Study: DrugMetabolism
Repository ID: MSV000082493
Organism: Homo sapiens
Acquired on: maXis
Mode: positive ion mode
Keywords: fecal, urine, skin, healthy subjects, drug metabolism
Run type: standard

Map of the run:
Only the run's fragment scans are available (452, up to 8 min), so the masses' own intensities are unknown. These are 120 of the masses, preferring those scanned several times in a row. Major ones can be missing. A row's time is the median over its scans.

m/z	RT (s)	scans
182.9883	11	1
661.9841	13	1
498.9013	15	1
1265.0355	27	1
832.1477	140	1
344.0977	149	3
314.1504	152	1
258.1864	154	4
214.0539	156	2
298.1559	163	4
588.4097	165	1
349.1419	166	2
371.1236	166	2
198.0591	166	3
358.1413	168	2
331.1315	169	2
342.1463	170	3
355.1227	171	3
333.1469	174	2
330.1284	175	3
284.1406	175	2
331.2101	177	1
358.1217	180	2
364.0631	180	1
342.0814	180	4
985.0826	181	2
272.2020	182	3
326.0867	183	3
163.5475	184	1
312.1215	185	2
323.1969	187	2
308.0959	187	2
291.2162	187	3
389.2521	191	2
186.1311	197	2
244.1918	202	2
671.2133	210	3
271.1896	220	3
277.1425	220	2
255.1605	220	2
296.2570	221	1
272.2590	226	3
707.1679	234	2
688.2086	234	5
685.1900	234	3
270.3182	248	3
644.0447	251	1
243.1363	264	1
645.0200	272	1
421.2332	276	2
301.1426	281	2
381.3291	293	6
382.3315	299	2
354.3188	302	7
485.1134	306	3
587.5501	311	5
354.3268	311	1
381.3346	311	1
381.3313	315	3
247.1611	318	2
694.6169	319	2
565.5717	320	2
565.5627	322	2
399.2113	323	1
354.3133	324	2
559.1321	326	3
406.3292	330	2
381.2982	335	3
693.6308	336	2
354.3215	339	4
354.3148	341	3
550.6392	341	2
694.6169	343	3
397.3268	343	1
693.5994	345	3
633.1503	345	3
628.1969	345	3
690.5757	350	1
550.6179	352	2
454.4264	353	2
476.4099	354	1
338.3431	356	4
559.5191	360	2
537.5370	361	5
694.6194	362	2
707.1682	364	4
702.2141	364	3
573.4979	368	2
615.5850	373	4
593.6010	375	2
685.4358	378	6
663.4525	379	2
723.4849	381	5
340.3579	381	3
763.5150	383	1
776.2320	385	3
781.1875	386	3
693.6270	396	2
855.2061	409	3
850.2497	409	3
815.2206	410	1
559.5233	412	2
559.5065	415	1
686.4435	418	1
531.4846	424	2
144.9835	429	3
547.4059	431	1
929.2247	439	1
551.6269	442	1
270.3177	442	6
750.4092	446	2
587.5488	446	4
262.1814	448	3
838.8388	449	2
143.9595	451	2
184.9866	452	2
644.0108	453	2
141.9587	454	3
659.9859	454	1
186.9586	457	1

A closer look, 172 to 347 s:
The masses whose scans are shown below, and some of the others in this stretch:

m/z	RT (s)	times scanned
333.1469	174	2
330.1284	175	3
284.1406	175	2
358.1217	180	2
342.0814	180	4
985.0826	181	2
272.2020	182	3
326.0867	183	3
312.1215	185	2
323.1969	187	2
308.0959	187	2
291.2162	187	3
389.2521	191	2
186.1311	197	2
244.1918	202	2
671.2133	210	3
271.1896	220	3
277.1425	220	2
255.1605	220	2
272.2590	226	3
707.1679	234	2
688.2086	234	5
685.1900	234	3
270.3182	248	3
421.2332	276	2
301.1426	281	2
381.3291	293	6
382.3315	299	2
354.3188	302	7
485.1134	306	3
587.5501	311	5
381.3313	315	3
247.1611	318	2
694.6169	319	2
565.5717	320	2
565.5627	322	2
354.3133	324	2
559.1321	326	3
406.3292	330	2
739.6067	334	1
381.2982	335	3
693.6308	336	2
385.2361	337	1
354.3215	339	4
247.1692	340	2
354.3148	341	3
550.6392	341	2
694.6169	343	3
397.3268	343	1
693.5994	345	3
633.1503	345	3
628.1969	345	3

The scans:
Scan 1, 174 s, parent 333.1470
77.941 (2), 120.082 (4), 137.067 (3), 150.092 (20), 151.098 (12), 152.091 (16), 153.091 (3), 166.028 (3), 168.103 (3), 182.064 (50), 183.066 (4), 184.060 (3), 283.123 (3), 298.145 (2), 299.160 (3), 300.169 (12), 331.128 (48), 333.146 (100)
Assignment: Formula candidates: C14H25N2O5S+ 0.12. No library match.

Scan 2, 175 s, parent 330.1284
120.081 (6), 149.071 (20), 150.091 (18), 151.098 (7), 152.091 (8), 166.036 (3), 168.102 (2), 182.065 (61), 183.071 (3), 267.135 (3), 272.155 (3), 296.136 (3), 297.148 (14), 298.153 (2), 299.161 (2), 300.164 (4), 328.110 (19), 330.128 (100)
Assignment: [M+H]+ of C17H19N3O2S, probably Ufiprazole, COc1ccc2nc(SCc3ncc(C)c(OC)c3C)[nH]c2c1.

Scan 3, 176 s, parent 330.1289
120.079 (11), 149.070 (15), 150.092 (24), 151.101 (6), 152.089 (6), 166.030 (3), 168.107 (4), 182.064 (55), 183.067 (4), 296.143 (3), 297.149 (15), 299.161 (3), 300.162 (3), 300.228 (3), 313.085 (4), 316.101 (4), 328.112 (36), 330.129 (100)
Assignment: [M+H]+ of C17H19N3O2S, probably Ufiprazole, COc1ccc2nc(SCc3ncc(C)c(OC)c3C)[nH]c2c1.

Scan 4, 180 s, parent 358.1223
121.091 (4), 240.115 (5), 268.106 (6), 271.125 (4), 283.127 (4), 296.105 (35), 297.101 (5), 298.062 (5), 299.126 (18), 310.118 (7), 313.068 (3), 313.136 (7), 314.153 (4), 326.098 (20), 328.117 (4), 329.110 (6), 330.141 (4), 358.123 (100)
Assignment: Precursor loses CH4O to 326.098, CH4S to 310.118. Formula candidates: C18H20N3O3S+ 0.54. If right, neutral C18H19N3O3S, [M+H]+. If C18H20N3O3S+: assigned product ions: 326.098 C17H16N3O2S+, 298.062 C15H12N3O2S+, 297.101 C17H17N2OS+, 283.127 C17H19N2S+, 271.125 C16H19N2S+, 268.106 C15H14N3O2+. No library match.

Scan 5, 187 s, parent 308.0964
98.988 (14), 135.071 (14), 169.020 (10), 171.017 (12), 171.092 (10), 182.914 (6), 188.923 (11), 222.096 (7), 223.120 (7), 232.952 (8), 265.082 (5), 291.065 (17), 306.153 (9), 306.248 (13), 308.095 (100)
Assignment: Ion formula probably C18H15ClN3+. This scan alone may not settle the call.

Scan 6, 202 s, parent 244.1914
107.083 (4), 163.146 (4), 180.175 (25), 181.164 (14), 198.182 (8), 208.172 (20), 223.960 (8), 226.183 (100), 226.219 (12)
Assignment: The ion is C13H26NO3+. This scan alone may not settle the call.

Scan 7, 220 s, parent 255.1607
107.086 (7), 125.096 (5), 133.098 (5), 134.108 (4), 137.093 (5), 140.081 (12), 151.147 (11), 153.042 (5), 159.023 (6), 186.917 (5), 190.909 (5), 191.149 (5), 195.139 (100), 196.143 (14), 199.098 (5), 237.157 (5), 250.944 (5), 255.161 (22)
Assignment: Ion C14H23O4+, likely [M+H]+ of C14H22O4; structure open. This scan alone may not settle the call. (p = 0.83).
Peak assignments:
- 255.161 C14H23O4+ (precursor)
- 199.098 C10H15O4+ (loss of C4H8)
- 195.139 C12H19O2+ (loss of C2H4O2)
- 151.147 C11H19+
- 125.096 C8H13O+
- 107.086 C8H11+

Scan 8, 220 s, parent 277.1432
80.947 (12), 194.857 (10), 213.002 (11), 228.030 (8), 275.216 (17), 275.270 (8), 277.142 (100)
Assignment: Appears at about the same time as scan 7, and together they fit one molecule, C14H22O4, as [M+H]+ there and [M+Na]+ here. From this scan alone: Ion formula probably C16H21O4+. This scan alone may not settle the call.

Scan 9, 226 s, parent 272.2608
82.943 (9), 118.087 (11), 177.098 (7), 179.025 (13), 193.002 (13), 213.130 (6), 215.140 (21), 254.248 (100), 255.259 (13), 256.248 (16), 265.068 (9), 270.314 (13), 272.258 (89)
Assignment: The ion is C16H34NO2+. This scan alone may not settle the call. (p = 0.95).
Peak assignments:
- 272.258 C16H34NO2+ (precursor)
- 254.248 C16H32NO+ (loss of H2O)
- 118.087 C5H12NO2+

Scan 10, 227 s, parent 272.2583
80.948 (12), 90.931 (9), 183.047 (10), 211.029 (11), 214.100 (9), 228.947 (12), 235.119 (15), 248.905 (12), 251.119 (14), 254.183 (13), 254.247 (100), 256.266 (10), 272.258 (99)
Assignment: Ion formula probably C16H34NO2+. (p = 0.84).
Peak assignments:
- 272.258 C16H34NO2+ (precursor)
- 254.247 C16H32NO+ (loss of H2O)

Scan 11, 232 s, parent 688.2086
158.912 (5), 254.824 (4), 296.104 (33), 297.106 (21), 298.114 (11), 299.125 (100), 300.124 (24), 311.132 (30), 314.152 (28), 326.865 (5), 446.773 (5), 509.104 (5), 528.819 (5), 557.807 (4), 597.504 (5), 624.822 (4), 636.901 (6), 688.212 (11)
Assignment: Formula candidates: C29H38NO18+ 0.38. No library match.

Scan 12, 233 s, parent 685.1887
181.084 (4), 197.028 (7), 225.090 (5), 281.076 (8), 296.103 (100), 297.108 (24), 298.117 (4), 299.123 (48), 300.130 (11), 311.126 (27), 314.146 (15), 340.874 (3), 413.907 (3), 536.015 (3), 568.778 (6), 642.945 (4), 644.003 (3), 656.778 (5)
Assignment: Formula candidates: C35H34NaO13+ 0.11. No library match.

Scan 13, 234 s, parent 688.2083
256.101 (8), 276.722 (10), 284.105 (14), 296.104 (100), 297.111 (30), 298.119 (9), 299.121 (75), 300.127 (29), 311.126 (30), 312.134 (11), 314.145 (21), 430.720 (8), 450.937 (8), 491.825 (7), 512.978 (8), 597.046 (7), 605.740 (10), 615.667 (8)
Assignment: Formula candidates: C29H38NO18+ 0.33. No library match.

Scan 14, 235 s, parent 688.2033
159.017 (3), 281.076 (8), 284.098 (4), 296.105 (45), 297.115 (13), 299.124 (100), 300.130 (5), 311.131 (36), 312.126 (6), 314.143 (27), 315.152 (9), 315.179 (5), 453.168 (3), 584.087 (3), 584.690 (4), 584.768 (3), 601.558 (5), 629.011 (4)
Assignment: Formula candidates: C36H34NO13+ 0.18. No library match.

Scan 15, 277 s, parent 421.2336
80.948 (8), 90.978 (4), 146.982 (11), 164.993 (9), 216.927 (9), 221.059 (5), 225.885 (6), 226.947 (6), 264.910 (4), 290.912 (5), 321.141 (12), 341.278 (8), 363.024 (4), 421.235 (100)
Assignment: [M+Na]+ of C18H39O7P; best candidate, uncertain: Tri(butoxyethyl)phosphate, CCCCOCCOP(=O)(OCCOCCCC)OCCOCCCC.

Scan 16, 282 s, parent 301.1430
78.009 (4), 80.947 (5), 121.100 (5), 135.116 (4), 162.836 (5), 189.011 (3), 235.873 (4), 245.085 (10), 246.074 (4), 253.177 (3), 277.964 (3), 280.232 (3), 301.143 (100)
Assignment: Ion formula probably C16H22NaO4+. This scan alone may not settle the call.

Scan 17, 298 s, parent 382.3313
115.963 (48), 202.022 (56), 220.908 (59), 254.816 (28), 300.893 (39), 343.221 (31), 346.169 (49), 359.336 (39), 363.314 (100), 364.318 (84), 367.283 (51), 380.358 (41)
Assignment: Ion formula probably C23H44NO3+.

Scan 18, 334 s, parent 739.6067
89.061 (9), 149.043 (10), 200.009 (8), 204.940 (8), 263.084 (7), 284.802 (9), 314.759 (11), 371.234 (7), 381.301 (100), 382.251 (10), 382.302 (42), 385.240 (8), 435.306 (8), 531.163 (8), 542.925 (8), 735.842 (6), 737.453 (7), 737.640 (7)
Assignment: The ion is C42H84NaO8+. This scan alone may not settle the call. (p = 0.94).
Peak assignments:
- 381.301 C23H41O4+
- 149.043 C5H9O5+

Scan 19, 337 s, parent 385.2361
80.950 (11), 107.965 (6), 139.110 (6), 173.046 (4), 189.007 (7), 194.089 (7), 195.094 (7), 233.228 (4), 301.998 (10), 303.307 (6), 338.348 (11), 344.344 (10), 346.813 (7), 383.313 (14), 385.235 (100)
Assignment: The ion is C22H34NaO4+. Another ion of the same compound would help confirm this.

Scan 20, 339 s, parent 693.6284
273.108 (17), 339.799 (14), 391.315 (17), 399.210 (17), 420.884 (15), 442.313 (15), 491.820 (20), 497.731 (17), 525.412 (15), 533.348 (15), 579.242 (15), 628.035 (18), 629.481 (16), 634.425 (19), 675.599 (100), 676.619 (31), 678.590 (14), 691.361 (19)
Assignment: Ion formula probably C44H82N2NaO2+. Another ion of the same compound would help confirm this.

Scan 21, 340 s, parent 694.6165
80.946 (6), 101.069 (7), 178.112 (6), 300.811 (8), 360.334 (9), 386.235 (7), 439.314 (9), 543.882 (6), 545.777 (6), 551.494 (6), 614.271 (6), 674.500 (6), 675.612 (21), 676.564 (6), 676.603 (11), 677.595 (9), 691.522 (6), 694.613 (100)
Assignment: Precursor loses H2O to 676.603. Low-mass fragments fit 101.069 C4H9N2O+. No confident formula. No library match.

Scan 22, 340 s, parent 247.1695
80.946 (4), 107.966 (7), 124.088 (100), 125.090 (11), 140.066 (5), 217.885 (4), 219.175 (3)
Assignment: Ion formula probably C16H23O2+. This scan alone may not settle the call. (p = 0.76)

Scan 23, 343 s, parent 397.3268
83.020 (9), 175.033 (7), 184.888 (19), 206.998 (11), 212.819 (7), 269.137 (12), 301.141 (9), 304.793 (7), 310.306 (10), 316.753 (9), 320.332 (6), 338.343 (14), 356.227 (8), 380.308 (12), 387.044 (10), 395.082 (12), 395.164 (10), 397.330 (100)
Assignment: The ion is C22H46NaO4+. Another ion of the same compound would help confirm this.

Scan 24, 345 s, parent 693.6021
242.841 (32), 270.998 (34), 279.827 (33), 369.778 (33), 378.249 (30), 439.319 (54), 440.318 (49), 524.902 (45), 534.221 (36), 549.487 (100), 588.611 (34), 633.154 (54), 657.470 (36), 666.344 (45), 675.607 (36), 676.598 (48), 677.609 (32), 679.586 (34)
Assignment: Ion formula probably C43H81O6+.

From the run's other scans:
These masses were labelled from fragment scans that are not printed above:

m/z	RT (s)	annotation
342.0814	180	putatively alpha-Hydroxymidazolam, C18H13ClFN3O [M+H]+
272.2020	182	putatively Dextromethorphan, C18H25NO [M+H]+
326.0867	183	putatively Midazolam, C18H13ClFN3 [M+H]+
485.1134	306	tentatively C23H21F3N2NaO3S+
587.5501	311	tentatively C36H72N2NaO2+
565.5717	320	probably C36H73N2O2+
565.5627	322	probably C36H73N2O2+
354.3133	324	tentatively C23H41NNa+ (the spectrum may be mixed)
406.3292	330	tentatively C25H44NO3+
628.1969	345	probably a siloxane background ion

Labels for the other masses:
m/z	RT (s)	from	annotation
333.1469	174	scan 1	unlabelled
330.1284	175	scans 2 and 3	likely Ufiprazole, C17H19N3O2S [M+H]+
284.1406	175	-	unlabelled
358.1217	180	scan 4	unlabelled
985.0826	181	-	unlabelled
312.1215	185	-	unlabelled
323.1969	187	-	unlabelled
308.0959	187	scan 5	tentatively C18H15ClN3+
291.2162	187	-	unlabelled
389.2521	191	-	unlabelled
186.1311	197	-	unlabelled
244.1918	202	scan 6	probably C13H26NO3+
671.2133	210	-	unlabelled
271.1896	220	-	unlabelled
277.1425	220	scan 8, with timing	tentatively C16H21O4+, though it may just be [M+Na]+ of the molecule that gives 255.1605 (C14H22O4)
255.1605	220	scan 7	probably C14H22O4 [M+H]+
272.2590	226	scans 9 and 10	probably C16H34NO2+
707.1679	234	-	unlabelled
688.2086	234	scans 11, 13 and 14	unlabelled
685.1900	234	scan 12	unlabelled
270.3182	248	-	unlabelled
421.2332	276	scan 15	tentatively Tri(butoxyethyl)phosphate, C18H39O7P [M+Na]+, usually a lab contaminant
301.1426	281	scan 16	tentatively C16H22NaO4+
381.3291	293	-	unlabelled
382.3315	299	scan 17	tentatively C23H44NO3+
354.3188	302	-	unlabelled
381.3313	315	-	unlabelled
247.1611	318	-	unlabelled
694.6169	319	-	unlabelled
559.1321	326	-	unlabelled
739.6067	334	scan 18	probably C42H84NaO8+
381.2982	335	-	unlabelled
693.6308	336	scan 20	tentatively C44H82N2NaO2+
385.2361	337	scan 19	probably C22H34NaO4+
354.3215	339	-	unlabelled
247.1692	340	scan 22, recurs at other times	tentatively C16H23O2+ (perhaps background, or a peak's tail)
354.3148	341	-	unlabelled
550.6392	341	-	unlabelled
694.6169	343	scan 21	unlabelled
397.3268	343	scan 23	probably C22H46NaO4+
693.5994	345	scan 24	tentatively C43H81O6+
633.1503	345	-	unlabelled